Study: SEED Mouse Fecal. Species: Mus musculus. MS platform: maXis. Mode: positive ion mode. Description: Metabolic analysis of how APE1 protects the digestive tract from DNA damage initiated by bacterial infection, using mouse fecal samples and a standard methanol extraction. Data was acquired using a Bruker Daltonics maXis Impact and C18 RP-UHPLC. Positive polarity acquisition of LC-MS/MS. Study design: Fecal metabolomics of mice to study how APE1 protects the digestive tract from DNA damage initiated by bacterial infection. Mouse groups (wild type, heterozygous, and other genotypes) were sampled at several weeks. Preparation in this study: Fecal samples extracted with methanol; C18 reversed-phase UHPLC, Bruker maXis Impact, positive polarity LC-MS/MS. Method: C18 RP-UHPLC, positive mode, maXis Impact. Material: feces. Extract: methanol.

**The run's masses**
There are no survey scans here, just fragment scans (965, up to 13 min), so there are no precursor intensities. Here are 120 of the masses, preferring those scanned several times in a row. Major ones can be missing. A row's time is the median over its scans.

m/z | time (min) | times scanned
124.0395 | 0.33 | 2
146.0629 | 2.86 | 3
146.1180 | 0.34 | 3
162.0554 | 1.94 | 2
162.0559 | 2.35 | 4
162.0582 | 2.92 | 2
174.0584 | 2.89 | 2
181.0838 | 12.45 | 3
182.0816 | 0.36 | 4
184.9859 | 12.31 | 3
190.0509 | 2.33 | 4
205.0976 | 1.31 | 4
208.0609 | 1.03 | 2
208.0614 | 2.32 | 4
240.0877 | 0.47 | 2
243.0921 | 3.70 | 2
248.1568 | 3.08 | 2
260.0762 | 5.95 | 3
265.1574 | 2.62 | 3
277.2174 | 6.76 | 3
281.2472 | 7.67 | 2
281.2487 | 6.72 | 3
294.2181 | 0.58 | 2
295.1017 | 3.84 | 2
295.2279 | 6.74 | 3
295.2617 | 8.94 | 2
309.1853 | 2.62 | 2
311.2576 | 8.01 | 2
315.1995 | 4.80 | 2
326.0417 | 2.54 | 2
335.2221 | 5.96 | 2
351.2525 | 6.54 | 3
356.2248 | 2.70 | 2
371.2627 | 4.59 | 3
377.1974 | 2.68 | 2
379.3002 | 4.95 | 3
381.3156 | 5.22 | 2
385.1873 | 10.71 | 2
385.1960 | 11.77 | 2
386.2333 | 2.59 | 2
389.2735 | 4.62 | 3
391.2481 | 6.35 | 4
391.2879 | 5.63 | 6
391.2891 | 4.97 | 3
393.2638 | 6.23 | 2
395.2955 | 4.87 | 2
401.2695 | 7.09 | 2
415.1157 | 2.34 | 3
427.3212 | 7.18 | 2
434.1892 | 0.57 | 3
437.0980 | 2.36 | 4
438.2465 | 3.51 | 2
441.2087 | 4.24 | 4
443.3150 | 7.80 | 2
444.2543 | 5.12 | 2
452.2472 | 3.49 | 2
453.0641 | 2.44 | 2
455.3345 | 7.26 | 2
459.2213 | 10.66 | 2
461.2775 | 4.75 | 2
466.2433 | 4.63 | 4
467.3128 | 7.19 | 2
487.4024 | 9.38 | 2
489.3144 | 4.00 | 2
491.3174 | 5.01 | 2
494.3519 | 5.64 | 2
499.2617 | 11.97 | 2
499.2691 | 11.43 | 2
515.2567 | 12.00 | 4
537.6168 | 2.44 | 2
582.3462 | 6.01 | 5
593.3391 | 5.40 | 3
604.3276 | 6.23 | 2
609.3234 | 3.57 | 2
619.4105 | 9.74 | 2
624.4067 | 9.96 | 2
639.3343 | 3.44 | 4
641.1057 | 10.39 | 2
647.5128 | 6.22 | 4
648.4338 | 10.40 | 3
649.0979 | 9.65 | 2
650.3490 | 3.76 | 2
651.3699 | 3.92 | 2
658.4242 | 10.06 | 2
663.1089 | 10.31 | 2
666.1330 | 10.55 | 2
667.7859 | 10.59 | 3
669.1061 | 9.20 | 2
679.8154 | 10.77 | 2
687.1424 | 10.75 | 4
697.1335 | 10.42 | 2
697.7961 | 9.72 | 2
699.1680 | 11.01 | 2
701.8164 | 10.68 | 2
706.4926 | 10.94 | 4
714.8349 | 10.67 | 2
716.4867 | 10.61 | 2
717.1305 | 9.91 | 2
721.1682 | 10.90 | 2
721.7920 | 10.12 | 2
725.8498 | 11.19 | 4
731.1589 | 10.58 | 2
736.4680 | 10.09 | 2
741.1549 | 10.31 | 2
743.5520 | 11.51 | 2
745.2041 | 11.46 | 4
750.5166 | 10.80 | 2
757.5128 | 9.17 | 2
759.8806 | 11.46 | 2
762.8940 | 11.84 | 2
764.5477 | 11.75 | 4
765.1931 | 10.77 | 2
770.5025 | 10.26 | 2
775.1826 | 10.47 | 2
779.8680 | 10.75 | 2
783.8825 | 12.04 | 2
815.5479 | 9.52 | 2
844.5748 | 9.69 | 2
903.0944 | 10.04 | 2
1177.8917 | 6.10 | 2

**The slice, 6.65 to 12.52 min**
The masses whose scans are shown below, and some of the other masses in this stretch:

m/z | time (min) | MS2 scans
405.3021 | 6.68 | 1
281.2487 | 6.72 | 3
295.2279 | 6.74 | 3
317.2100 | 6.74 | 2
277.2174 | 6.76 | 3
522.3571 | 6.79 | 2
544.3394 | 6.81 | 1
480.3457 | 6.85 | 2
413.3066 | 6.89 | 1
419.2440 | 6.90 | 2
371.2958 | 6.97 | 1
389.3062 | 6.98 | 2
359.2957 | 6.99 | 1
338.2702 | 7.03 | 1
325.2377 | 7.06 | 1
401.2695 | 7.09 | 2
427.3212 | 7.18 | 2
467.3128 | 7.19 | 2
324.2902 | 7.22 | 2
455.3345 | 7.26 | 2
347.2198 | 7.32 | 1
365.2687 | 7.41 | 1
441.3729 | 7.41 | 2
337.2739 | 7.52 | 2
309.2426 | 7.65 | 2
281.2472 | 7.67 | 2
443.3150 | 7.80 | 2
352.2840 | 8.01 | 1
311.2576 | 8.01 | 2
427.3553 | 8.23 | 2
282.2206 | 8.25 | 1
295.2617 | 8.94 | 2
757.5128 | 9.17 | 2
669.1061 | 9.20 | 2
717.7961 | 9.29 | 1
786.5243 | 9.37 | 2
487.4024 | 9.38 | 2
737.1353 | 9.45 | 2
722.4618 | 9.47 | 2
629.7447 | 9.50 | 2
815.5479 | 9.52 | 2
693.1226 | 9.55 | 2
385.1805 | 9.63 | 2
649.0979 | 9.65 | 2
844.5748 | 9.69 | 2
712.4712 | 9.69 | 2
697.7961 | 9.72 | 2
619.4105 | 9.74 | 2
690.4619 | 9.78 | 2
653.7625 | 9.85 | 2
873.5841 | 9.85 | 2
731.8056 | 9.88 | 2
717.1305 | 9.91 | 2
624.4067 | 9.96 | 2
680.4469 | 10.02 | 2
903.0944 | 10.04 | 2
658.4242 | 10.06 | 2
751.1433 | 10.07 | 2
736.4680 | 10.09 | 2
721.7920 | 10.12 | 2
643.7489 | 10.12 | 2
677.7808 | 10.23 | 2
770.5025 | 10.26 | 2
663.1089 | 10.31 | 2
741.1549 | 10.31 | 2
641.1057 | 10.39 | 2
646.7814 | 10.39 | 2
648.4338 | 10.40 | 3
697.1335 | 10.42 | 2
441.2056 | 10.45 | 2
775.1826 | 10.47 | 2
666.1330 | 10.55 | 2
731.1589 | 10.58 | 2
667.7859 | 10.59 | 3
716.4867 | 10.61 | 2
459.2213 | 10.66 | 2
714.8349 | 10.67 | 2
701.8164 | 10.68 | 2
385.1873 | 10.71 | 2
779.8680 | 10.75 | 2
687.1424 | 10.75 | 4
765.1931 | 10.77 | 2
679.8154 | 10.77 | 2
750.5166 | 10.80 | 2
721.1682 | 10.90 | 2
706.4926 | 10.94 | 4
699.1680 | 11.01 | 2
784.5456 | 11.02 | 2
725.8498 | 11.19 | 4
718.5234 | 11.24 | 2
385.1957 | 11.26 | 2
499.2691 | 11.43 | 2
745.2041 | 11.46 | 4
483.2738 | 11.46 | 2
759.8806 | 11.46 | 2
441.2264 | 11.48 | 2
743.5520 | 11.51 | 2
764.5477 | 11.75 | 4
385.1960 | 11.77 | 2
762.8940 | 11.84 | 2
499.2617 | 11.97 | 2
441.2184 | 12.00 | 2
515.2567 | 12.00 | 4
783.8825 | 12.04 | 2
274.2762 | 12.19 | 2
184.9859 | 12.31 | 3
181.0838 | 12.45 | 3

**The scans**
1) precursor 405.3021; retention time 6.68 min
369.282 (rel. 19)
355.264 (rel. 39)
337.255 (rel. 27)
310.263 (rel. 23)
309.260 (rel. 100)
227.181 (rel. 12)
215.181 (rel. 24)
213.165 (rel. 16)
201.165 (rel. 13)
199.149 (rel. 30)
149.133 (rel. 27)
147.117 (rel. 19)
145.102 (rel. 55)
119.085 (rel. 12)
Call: Level 2: methyl (3alpha)-3-hydroxy-12-oxocholan-24-oate | C25H40O4 | [M+H]+ | C1(C(C)CCC(=O)OC)CCC2C3CCC4CC(O)CCC4(C)C3CC(=O)C12C.
Fragment ions: m/z 119.085 C9H11+; m/z 145.102 C11H13+; m/z 147.117 C11H15+; m/z 149.133 C11H17+; m/z 199.149 C15H19+; m/z 201.165 C15H21+; m/z 213.165 C16H21+; m/z 215.181 C16H23+; m/z 227.181 C17H23+; m/z 309.260 C23H33+; m/z 337.255 C24H33O+; m/z 355.264 C24H35O2+; m/z 369.282 C25H37O2+ (loss of 2 H2O)

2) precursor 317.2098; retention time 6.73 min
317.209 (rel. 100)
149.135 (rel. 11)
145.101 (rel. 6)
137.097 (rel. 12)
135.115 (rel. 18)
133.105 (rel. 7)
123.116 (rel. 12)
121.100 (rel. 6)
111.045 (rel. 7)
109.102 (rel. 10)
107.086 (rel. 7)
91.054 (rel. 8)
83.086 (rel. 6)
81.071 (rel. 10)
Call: The ion is C18H30NaO3+. Another ion of the same compound would help confirm this.
Fragment ions: m/z 81.071 C6H9+; m/z 83.086 C6H11+; m/z 91.054 C7H7+; m/z 107.086 C8H11+; m/z 109.102 C8H13+; m/z 111.045 C6H7O2+; m/z 137.097 C9H13O+; m/z 149.135 C11H17+; m/z 317.209 C18H30NaO3+ (precursor)

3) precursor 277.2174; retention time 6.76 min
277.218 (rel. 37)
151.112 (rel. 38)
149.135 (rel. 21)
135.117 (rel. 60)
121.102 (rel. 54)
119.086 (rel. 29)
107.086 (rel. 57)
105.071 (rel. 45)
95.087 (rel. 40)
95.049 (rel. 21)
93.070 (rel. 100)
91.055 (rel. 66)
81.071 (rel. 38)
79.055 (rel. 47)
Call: The ion is C18H29O2+.
Fragment ions: m/z 79.055 C6H7+; m/z 81.071 C6H9+; m/z 91.055 C7H7+; m/z 93.070 C7H9+; m/z 95.049 C6H7O+; m/z 95.087 C7H11+; m/z 105.071 C8H9+; m/z 107.086 C8H11+; m/z 119.086 C9H11+; m/z 121.102 C9H13+; m/z 135.117 C10H15+; m/z 151.112 C10H15O+; m/z 277.218 C18H29O2+ (precursor)

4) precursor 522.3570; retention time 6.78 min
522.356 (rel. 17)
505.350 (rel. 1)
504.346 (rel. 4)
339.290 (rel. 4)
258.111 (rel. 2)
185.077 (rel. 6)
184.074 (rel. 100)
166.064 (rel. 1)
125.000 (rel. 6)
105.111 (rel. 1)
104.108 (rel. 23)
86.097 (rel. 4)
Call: LPC 18:1, C26H52NO7P, [M+H]+; lysophosphatidylcholine by its class-specific fragments.
Fragment ions: m/z 86.097 C5H12N+; m/z 104.108 C5H14NO+; m/z 125.000 C2H6O4P+; m/z 184.074 C5H15NO4P+; m/z 504.346 C26H51NO6P+ (loss of H2O); m/z 522.356 C26H53NO7P+ (precursor)

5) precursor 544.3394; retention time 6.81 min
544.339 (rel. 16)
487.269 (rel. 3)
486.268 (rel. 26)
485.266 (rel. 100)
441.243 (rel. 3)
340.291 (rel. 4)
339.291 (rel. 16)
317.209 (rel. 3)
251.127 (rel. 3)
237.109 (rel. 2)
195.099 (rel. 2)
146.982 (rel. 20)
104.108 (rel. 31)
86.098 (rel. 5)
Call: Appears at about the same time as scan 4, and the two masses fit one molecule, C26H52NO7P, as [M+H]+ there and [M+Na]+ here. The ion is then C26H52NNaO7P+.
Fragment ions: m/z 86.098 C5H12N+; m/z 104.108 C5H14NO+; m/z 146.982 C2H5NaO4P+; m/z 485.266 C23H43NaO7P+ (loss of C3H9N); m/z 544.339 C26H52NNaO7P+ (precursor)

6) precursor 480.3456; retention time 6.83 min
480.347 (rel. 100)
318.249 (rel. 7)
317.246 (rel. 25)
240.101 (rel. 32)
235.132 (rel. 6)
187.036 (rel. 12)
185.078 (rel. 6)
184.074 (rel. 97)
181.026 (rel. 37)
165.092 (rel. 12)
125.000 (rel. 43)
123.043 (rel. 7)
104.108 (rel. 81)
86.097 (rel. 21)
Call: C24H51NO6P+; most likely C24H50NO6P as [M+H]+. No structure assigned. Class: Glycerophospholipids.
Fragment ions: m/z 86.097 C5H12N+; m/z 104.108 C5H14NO+; m/z 123.043 C7H7O2+; m/z 125.000 C2H6O4P+; m/z 165.092 C10H13O2+; m/z 181.026 C5H10O5P+; m/z 184.074 C5H15NO4P+; m/z 187.036 C4H12O6P+; m/z 235.132 C14H19O3+; m/z 317.246 C21H33O2+; m/z 480.347 C24H51NO6P+ (precursor)

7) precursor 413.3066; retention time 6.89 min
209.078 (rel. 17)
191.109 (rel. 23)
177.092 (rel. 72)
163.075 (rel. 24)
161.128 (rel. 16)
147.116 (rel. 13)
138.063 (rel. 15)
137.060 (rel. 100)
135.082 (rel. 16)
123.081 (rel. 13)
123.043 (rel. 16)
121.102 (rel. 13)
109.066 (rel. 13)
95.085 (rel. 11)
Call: The ion is C27H41O3+. Class: Prenol lipids.
Chance of each structure for C27H40O3 [M+H]+: 0.18 CC(=CCCC1(C)CCc2cc(O)cc(C)c2O1)CCC=C(C)CCC(=O)C(C)C; 0.09 CC(=CCCC1(C)CCc2cc(O)cc(C)c2O1)CCCC(C)C(=O)C=CC(C)C; 0.06 CC(C)=CC(O)CC(C)=CCCC(C)=CCCC1(C)CCc2cc(O)cc(C)c2O1; 0.05 CC(=CCCC1(C)CCc2cc(O)cc(C)c2O1)CCC=C(C)CCC1OC1(C)C; 0.03 CC(=CCCC(C)=CCCC(C)=CCCC1(C)CCc2cc(O)cc(C)c2O1)CO; 0.59 not listed
Fragment ions: m/z 95.085 C7H11+; m/z 109.066 C7H9O+; m/z 121.102 C9H13+; m/z 123.043 C7H7O2+; m/z 123.081 C8H11O+; m/z 135.082 C9H11O+; m/z 137.060 C8H9O2+; m/z 147.116 C11H15+; m/z 163.075 C10H11O2+; m/z 177.092 C11H13O2+; m/z 191.109 C12H15O2+

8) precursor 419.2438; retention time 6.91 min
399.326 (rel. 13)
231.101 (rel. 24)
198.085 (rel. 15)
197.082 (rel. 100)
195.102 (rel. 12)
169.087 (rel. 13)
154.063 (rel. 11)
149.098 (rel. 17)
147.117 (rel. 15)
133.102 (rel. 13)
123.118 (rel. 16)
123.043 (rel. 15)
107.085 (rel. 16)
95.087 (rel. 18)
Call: The ion is C24H35O6+.
Fragment ions: m/z 95.087 C7H11+; m/z 107.085 C8H11+; m/z 123.043 C7H7O2+; m/z 123.118 C9H15+; m/z 133.102 C10H13+; m/z 147.117 C11H15+; m/z 149.098 C10H13O+; m/z 169.087 C9H13O3+; m/z 195.102 C11H15O3+; m/z 197.082 C10H13O4+; m/z 231.101 C14H15O3+

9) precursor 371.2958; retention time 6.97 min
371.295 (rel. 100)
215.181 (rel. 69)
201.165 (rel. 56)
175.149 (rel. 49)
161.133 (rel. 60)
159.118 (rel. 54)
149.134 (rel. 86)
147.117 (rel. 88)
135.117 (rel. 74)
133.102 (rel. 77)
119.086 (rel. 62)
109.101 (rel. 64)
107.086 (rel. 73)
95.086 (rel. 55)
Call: The ion is C25H39O2+.
Fragment ions: m/z 95.086 C7H11+; m/z 107.086 C8H11+; m/z 109.101 C8H13+; m/z 119.086 C9H11+; m/z 133.102 C10H13+; m/z 135.117 C10H15+; m/z 147.117 C11H15+; m/z 149.134 C11H17+; m/z 159.118 C12H15+; m/z 161.133 C12H17+; m/z 175.149 C13H19+; m/z 201.165 C15H21+; m/z 215.181 C16H23+; m/z 371.295 C25H39O2+ (precursor)

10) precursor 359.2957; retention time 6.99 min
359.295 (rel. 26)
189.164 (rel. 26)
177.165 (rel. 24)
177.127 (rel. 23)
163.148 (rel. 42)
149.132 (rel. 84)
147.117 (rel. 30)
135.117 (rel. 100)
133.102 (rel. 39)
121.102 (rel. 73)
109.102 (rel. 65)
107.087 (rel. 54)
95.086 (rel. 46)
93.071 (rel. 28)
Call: [M+H-H2O]+ of Lithocholic acid (C24H40O3); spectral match. CC(CCC(=O)O)C1CCC2C3CCC4CC(O)CCC4(C)C3CCC12C.
Fragment ions: m/z 93.071 C7H9+; m/z 95.086 C7H11+; m/z 107.087 C8H11+; m/z 109.102 C8H13+; m/z 121.102 C9H13+; m/z 133.102 C10H13+; m/z 135.117 C10H15+; m/z 147.117 C11H15+; m/z 149.132 C11H17+; m/z 163.148 C12H19+; m/z 177.127 C12H17O+; m/z 177.165 C13H21+; m/z 189.164 C14H21+; m/z 359.295 C24H39O2+ (precursor)

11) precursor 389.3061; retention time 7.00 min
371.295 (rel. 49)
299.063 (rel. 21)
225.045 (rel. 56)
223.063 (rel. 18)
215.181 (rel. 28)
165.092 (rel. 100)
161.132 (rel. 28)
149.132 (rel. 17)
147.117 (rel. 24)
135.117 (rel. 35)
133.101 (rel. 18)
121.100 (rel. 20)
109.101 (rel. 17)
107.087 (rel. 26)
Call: The ion is C25H41O3+. Class: Steroids and steroid derivatives.
Fragment ions: m/z 107.087 C8H11+; m/z 109.101 C8H13+; m/z 121.100 C9H13+; m/z 133.101 C10H13+; m/z 135.117 C10H15+; m/z 147.117 C11H15+; m/z 149.132 C11H17+; m/z 161.132 C12H17+; m/z 165.092 C10H13O2+; m/z 215.181 C16H23+; m/z 371.295 C25H39O2+ (loss of H2O)

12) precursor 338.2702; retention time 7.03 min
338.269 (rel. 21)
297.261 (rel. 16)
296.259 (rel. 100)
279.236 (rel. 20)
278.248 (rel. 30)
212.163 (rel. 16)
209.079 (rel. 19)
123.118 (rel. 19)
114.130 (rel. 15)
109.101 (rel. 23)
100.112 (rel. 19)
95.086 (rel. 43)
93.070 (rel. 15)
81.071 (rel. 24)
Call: The ion is C20H36NO3+.
Fragment ions: m/z 81.071 C6H9+; m/z 93.070 C7H9+; m/z 95.086 C7H11+; m/z 100.112 C6H14N+; m/z 109.101 C8H13+; m/z 114.130 C7H16N+; m/z 123.118 C9H15+; m/z 278.248 C18H32NO+ (loss of C2H4O2); m/z 279.236 C18H31O2+ (loss of C2H5NO); m/z 296.259 C18H34NO2+ (loss of C2H2O); m/z 338.269 C20H36NO3+ (precursor)

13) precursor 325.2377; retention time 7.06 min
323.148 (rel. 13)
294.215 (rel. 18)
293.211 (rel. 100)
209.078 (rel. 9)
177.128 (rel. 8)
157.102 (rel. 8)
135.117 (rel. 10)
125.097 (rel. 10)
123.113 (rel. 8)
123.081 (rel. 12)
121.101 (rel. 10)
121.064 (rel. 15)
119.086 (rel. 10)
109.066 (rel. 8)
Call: Ion formula probably C19H33O4+.
Fragment ions: m/z 109.066 C7H9O+; m/z 119.086 C9H11+; m/z 121.064 C8H9O+; m/z 121.101 C9H13+; m/z 123.081 C8H11O+; m/z 125.097 C8H13O+; m/z 135.117 C10H15+; m/z 157.102 C12H13+; m/z 177.128 C12H17O+; m/z 293.211 C18H29O3+ (loss of CH4O)

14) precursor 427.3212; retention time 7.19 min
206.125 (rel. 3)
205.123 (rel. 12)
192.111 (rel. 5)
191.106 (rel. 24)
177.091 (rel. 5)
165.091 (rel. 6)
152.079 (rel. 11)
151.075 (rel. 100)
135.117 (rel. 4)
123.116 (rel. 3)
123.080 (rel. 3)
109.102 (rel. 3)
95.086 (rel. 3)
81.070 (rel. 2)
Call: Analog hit: gamma-Tocotrienol | CC(C)=CCCC(C)=CCCC(C)=CCCC1(C)CCc2cc(O)c(C)c(C)c2O1 | [M+H]+ | delta +15.9949 | +O. Formula C28H42O3, [M+H]+. The scaffold is a hypothesis.
Fragment ions: m/z 81.070 C6H9+; m/z 95.086 C7H11+; m/z 109.102 C8H13+; m/z 123.080 C8H11O+; m/z 123.116 C9H15+; m/z 135.117 C10H15+; m/z 151.075 C9H11O2+; m/z 165.091 C10H13O2+; m/z 177.091 C11H13O2+; m/z 191.106 C12H15O2+; m/z 205.123 C13H17O2+

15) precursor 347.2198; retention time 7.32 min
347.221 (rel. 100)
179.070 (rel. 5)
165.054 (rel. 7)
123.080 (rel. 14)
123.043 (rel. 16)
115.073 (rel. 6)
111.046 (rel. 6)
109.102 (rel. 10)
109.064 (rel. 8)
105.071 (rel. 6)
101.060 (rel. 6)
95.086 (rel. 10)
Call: Ion formula probably C19H32NaO4+. Another ion of the same compound would help confirm this.
Fragment ions: m/z 95.086 C7H11+; m/z 101.060 C5H9O2+; m/z 105.071 C8H9+; m/z 109.102 C8H13+; m/z 111.046 C6H7O2+; m/z 123.043 C5H8NaO2+; m/z 347.221 C19H32NaO4+ (precursor)

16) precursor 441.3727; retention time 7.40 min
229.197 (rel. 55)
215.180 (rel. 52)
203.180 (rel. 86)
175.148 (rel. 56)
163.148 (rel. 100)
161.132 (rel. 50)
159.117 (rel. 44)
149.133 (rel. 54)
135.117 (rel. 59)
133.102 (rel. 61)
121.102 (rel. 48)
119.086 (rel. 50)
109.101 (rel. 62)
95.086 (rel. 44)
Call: The ion is C30H49O2+.
Fragment ions: m/z 95.086 C7H11+; m/z 109.101 C8H13+; m/z 119.086 C9H11+; m/z 121.102 C9H13+; m/z 133.102 C10H13+; m/z 135.117 C10H15+; m/z 149.133 C11H17+; m/z 159.117 C12H15+; m/z 161.132 C12H17+; m/z 163.148 C12H19+; m/z 175.148 C13H19+; m/z 203.180 C15H23+; m/z 215.180 C16H23+; m/z 229.197 C17H25+

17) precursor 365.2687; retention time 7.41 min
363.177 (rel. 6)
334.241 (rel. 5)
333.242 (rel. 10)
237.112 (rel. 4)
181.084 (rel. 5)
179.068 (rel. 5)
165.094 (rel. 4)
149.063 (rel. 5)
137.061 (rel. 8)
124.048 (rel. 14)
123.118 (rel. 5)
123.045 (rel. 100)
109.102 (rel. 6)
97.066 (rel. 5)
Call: Ion formula probably C22H37O4+. This scan alone may not settle the call.
Fragment ions: m/z 97.066 C6H9O+; m/z 109.102 C8H13+; m/z 123.045 C7H7O2+; m/z 123.118 C9H15+; m/z 137.061 C8H9O2+; m/z 237.112 C13H17O4+; m/z 333.242 C21H33O3+ (loss of CH4O)

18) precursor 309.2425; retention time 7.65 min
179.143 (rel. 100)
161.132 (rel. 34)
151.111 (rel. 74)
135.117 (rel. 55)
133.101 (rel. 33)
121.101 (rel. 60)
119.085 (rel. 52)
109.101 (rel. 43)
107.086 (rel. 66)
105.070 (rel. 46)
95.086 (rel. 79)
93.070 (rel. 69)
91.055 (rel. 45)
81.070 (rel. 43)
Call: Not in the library, but it fragments like FA 18:3;O offset by +14.0157 = +CH2. That gives C19H32O3 ([M+H]+). Likely change: one more CH2 (methylated form or homolog). The scaffold is a hypothesis.
Fragment ions: m/z 81.070 C6H9+; m/z 91.055 C7H7+; m/z 93.070 C7H9+; m/z 95.086 C7H11+; m/z 105.070 C8H9+; m/z 107.086 C8H11+; m/z 109.101 C8H13+; m/z 119.085 C9H11+; m/z 121.101 C9H13+; m/z 133.101 C10H13+; m/z 135.117 C10H15+; m/z 151.111 C10H15O+; m/z 161.132 C12H17+; m/z 179.143 C12H19O+

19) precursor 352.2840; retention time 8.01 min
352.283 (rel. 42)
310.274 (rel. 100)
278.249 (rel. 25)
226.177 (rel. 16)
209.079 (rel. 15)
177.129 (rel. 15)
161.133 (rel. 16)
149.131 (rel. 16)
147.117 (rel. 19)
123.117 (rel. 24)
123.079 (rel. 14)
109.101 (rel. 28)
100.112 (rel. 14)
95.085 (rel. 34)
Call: Ion formula probably C21H38NO3+. Another ion of the same compound would help confirm this.
Fragment ions: m/z 95.085 C7H11+; m/z 100.112 C6H14N+; m/z 109.101 C8H13+; m/z 123.117 C9H15+; m/z 147.117 C11H15+; m/z 161.133 C12H17+; m/z 177.129 C12H17O+; m/z 278.249 C18H32NO+ (loss of C3H6O2); m/z 310.274 C19H36NO2+ (loss of C2H2O); m/z 352.283 C21H38NO3+ (precursor)

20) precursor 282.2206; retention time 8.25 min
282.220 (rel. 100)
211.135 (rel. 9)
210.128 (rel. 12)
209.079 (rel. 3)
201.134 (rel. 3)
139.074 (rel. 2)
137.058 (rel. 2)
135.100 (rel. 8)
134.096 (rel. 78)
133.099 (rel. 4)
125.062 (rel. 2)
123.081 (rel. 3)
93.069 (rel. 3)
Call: [M+H]+ of C20H27N; best candidate, uncertain: N-phenyl-4-(2,4,4-trimethylpentan-2-yl)aniline, CC(C)(C)CC(C)(C)c1ccc(Nc2ccccc2)cc1.
Chance of each structure for C20H27N [M+H]+: 0.56 N-phenyl-4-(2,4,4-trimethylpentan-2-yl)aniline, CC(C)(C)CC(C)(C)c1ccc(Nc2ccccc2)cc1; 0.10 DBDPA, CC(C)(C)c1ccc(Nc2ccc(C(C)(C)C)cc2)cc1; 0.06 4-(2-methylheptan-2-yl)-N-phenylaniline, CCCCCC(C)(C)c1ccc(Nc2ccccc2)cc1; 0.28 not listed
Fragment ions: m/z 134.096 C9H12N+; m/z 210.128 C15H16N+ (loss of C5H12); m/z 282.220 C20H28N+ (precursor)

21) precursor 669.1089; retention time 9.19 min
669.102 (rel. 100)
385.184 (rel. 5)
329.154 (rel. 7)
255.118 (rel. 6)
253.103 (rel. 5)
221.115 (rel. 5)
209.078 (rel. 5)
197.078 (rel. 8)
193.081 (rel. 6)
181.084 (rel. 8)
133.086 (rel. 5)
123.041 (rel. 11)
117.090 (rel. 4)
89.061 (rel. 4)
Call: Low-mass fragments fit 89.061 C4H9O2+. Often a marker: 89.061 (polyethylene glycol unit); isomers are possible.

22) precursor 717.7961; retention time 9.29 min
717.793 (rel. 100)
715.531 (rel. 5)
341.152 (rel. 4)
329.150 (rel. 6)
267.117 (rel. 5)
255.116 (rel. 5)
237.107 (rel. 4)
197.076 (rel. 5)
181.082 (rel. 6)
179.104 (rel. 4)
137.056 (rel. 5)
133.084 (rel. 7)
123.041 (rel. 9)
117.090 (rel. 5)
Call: No confident match or formula.

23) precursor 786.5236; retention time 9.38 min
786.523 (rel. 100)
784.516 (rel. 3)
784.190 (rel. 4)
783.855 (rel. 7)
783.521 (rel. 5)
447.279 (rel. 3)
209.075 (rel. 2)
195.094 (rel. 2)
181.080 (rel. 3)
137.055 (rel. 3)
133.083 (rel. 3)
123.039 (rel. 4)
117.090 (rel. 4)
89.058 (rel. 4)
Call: Low-mass fragments fit 89.058 C4H9O2+. Often a marker: 89.058 (polyethylene glycol unit); isomers are possible.

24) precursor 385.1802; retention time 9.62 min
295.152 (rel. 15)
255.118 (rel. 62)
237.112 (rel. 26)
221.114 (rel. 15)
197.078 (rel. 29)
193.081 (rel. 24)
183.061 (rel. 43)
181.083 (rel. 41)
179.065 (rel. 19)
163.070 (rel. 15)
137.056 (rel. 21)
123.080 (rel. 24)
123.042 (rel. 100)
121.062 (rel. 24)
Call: Ion formula probably C17H30NaO8+.
Fragment ions: m/z 121.062 C6H10NaO+; m/z 123.042 C5H8NaO2+; m/z 181.083 C8H14NaO3+; m/z 197.078 C8H14NaO4+; m/z 221.114 C11H18NaO3+; m/z 237.112 C11H18NaO4+; m/z 295.152 C14H24NaO5+ (loss of C3H6O3)

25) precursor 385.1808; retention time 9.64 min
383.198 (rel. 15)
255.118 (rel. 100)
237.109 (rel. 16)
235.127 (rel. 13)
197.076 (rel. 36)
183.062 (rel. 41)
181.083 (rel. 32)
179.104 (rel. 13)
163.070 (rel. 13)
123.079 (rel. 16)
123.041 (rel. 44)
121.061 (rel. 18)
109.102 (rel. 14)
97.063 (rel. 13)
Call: Ion formula probably C17H30NaO8+.

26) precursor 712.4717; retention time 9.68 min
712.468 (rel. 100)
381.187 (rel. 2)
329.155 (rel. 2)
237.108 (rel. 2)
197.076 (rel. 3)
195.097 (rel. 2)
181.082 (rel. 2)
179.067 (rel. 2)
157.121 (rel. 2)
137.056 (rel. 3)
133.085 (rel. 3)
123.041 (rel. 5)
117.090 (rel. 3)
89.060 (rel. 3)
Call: Low-mass fragments fit 89.060 C4H9O2+. Often a marker: 89.060 (polyethylene glycol unit); isomers are possible.

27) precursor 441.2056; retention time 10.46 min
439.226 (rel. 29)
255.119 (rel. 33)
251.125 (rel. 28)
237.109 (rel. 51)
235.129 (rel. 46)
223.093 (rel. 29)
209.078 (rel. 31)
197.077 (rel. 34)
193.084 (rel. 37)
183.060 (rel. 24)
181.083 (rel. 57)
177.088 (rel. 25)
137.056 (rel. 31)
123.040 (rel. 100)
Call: No confident match or formula.

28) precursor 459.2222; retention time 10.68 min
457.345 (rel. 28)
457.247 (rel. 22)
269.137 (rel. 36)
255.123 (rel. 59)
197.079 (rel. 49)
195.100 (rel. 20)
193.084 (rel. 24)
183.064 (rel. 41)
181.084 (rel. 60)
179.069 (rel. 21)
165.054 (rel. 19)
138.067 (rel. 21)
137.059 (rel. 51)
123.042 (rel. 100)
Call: Likely magnesium adduct ion: MgC16H38N3O8Cl+.

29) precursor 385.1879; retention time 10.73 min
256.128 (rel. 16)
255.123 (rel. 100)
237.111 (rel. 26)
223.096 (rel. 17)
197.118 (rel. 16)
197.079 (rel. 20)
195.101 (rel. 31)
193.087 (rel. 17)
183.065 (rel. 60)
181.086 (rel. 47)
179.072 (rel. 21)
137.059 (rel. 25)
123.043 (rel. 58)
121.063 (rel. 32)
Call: Likely calcium adduct ion: CaC17H33N2O3S+.

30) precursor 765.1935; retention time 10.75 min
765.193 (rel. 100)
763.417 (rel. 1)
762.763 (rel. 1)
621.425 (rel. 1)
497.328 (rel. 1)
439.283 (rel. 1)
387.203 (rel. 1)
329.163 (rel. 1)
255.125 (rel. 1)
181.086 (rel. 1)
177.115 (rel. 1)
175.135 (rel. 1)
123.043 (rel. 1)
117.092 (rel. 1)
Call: Ion formula probably C32H38NaO20+. This scan alone may not settle the call.

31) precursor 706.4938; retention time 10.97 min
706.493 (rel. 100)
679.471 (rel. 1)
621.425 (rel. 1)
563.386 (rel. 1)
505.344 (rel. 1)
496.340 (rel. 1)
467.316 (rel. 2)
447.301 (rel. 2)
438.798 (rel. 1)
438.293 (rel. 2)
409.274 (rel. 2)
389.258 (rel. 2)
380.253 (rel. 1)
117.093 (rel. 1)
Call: Tentative formulas, best first: C40H68NO9+, score 0.11.

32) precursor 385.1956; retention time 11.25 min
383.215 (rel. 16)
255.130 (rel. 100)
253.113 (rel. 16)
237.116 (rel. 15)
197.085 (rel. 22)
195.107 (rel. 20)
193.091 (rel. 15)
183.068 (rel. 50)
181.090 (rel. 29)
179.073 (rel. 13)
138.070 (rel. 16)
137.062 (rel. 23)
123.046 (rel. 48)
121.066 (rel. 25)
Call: Tentative formulas, best first: C22H29N2O2S+, score 0.11.

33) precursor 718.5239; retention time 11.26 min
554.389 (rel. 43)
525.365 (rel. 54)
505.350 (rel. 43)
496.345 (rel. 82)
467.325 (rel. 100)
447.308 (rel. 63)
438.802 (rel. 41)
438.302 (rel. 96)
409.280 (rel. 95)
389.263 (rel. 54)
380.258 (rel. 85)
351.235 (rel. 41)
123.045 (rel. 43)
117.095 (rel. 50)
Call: Tentative formulas, best first: C42H72NO8+, score 0.08.

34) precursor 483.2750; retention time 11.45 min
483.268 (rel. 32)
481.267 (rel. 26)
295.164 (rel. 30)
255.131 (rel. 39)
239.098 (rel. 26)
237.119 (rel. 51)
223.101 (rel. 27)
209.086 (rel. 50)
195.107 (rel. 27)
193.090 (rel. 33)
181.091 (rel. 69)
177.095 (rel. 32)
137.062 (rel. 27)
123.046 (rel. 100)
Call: No annotation.

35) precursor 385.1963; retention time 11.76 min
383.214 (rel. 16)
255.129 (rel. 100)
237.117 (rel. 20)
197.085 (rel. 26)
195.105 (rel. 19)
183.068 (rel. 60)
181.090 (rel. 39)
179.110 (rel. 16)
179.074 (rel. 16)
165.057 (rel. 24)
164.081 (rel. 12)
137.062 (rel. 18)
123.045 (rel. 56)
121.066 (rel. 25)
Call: Tentative formulas, best first: C22H29N2O2S+, score 0.11.

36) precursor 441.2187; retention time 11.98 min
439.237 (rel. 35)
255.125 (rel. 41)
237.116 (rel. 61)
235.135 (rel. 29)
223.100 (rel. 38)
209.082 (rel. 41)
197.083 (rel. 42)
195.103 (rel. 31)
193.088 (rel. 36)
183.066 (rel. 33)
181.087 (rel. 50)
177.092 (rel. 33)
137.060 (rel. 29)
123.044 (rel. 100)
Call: Tentative formulas, best first: C22H33O9+, score 0.10.

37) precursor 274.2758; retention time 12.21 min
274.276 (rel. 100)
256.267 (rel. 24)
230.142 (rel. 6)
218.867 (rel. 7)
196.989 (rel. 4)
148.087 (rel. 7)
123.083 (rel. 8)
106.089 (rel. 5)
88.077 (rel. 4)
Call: The ion is C16H36NO2+.
Chance of each structure: 0.29 Palmitic acid, CCCCCCCCCCCCCCCC(=O)O as [M+NH4]+; 0.06 Lauryldiethanolamine, CCCCCCCCCCCCN(CCO)CCO as [M+H]+; 0.65 not listed
Fragment ions: m/z 88.077 C4H10NO+; m/z 106.089 C4H12NO2+; m/z 256.267 C16H34NO+ (loss of H2O); m/z 274.276 C16H36NO2+ (precursor)

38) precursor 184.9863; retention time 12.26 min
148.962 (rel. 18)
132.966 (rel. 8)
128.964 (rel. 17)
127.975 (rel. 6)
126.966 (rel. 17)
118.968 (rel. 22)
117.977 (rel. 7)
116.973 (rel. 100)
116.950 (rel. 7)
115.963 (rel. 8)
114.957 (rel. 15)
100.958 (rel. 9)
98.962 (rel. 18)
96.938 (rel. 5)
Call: Reads as inorganic or metal-containing ion.

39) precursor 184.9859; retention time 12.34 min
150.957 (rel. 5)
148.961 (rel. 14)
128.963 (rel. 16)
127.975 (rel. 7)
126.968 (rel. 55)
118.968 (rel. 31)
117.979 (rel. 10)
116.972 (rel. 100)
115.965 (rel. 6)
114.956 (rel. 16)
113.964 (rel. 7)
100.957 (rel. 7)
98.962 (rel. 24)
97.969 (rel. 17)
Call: Reads as inorganic or metal-containing ion.

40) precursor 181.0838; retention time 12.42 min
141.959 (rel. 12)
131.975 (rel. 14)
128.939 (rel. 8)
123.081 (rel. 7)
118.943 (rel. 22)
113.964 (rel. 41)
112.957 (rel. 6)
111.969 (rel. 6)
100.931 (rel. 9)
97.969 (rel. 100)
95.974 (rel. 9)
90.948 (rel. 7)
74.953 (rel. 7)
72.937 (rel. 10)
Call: Reads as inorganic or metal-containing ion.

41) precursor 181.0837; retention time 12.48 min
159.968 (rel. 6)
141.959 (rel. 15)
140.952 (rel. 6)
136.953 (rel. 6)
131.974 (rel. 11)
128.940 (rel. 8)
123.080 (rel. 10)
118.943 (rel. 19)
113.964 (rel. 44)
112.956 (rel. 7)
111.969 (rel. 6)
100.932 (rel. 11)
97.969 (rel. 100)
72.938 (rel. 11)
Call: Reads as inorganic or metal-containing ion.

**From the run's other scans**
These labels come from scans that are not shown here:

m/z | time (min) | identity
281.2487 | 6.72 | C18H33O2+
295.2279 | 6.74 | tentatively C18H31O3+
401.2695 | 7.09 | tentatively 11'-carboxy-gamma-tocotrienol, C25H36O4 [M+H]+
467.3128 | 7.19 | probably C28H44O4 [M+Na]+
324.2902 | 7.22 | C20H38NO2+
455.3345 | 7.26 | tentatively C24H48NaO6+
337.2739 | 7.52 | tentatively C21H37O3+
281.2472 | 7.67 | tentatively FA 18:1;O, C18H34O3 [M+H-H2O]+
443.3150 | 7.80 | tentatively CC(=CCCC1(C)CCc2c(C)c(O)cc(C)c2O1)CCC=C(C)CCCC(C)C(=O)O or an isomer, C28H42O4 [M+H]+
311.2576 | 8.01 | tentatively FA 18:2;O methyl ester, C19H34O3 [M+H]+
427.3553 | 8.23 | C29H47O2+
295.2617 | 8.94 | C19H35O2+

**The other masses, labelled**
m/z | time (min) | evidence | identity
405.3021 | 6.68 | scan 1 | putatively methyl (3alpha)-3-hydroxy-12-oxocholan-24-oate, C25H40O4 [M+H]+
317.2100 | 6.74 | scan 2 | probably C18H30NaO3+
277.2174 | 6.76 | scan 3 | C18H29O2+
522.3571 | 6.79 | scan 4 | LPC 18:1, C26H52NO7P [M+H]+
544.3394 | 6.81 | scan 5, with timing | probably [M+Na]+ of the molecule that gives 522.3571 (LPC 18:1)
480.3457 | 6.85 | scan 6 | probably C24H50NO6P [M+H]+
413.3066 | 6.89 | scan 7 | C27H41O3+
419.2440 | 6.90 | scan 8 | C24H35O6+
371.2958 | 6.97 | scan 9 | C25H39O2+
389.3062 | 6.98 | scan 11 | C25H41O3+
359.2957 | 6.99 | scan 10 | putatively Lithocholic acid, C24H40O3 [M+H-H2O]+
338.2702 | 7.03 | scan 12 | C20H36NO3+
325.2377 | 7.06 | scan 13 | tentatively C19H33O4+
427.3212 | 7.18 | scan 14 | probably C28H42O3 [M+H]+
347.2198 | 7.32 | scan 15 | tentatively C19H32NaO4+
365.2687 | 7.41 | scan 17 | tentatively C22H37O4+
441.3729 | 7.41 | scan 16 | C30H49O2+
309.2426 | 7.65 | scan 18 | probably C19H32O3 [M+H]+
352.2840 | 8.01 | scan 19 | tentatively C21H38NO3+
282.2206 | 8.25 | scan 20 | tentatively N-phenyl-4-(2,4,4-trimethylpentan-2-yl)aniline, C20H27N [M+H]+, usually a lab contaminant
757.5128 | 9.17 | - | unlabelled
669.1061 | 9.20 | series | probably a PEG-type polymer or detergent, in a series 44.026 Da apart in neutral mass
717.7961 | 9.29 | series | probably a PEG-type polymer or detergent, in a series 44.026 Da apart in neutral mass
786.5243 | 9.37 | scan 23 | unlabelled
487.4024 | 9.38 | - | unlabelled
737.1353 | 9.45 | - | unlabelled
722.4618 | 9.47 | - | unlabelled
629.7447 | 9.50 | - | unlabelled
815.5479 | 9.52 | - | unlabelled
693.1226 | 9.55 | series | probably a PEG-type polymer or detergent, in a series 44.026 Da apart in neutral mass
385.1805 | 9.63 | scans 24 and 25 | tentatively C17H30NaO8+
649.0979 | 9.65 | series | probably a PEG-type polymer or detergent, in a series 44.026 Da apart in neutral mass
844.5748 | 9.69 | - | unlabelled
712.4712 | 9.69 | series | probably a PEG-type polymer or detergent, in a series 44.026 Da apart in neutral mass
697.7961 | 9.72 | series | probably a PEG-type polymer or detergent, in a series 44.026 Da apart in neutral mass
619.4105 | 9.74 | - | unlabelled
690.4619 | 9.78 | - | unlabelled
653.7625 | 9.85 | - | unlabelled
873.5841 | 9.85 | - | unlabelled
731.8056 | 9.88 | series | probably a PEG-type polymer or detergent, in a series 44.026 Da apart in neutral mass
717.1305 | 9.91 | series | probably a PEG-type polymer or detergent, in a series 44.026 Da apart in neutral mass
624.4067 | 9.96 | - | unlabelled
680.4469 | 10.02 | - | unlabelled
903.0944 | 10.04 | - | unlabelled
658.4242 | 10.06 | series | probably a PEG-type polymer or detergent, in a series 44.026 Da apart in neutral mass
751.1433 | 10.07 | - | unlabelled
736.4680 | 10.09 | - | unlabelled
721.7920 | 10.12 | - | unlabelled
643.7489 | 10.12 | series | probably a PEG-type polymer or detergent, in a series 44.026 Da apart in neutral mass
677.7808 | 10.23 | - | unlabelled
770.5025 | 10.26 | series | probably a PEG-type polymer or detergent, in a series 44.026 Da apart in neutral mass
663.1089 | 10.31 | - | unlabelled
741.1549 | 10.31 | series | probably a PEG-type polymer or detergent, in a series 44.026 Da apart in neutral mass
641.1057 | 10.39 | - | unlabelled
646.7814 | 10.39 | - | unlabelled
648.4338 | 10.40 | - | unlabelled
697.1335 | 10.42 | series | probably a PEG-type polymer or detergent, in a series 44.026 Da apart in neutral mass
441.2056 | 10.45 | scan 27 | unlabelled
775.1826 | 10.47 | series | probably a PEG-type polymer or detergent, in a series 44.026 Da apart in neutral mass
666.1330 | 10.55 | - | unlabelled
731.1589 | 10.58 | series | probably a PEG-type polymer or detergent, in a series 44.026 Da apart in neutral mass
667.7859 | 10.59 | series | probably a PEG-type polymer or detergent, in a series 44.026 Da apart in neutral mass
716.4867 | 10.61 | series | probably a PEG-type polymer or detergent, in a series 44.026 Da apart in neutral mass
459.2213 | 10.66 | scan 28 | probably a magnesium adduct ion
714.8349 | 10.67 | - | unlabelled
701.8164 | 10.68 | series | probably a PEG-type polymer or detergent, in a series 44.026 Da apart in neutral mass
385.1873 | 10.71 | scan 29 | probably a calcium adduct ion
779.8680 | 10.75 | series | probably a PEG-type polymer or detergent, in a series 44.026 Da apart in neutral mass
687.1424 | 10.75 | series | probably a PEG-type polymer or detergent, in a series 44.026 Da apart in neutral mass
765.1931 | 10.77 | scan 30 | tentatively C32H38NaO20+, in a PEG-type series, so probably a contaminant
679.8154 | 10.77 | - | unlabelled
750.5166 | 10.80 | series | probably a PEG-type polymer or detergent, in a series 44.026 Da apart in neutral mass
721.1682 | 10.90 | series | probably a PEG-type polymer or detergent, in a series 44.026 Da apart in neutral mass
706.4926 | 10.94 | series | probably a PEG-type polymer or detergent, in a series 44.026 Da apart in neutral mass
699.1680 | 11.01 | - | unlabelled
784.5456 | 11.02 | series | probably a PEG-type polymer or detergent, in a series 44.026 Da apart in neutral mass
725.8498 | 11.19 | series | probably a PEG-type polymer or detergent, in a series 44.026 Da apart in neutral mass
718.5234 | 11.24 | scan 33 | unlabelled
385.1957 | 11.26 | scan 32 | unlabelled
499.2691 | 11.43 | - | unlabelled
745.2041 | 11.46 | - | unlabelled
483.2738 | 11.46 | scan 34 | unlabelled
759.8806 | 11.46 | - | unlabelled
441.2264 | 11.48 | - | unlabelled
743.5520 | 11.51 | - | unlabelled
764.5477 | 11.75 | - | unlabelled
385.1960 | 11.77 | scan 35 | unlabelled
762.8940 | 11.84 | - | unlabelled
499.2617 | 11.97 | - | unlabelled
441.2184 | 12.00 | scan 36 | unlabelled
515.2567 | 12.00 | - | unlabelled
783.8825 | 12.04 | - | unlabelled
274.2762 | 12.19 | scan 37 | C16H36NO2+
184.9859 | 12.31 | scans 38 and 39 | probably an inorganic or metal-containing ion
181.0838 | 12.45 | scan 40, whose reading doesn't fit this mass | unlabelled

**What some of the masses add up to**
- At 6.79 min, 2 masses probably come from one molecule, LPC 18:1 (C26H52NO7P): 522.3571 [M+H]+ and 544.3394 [M+Na]+.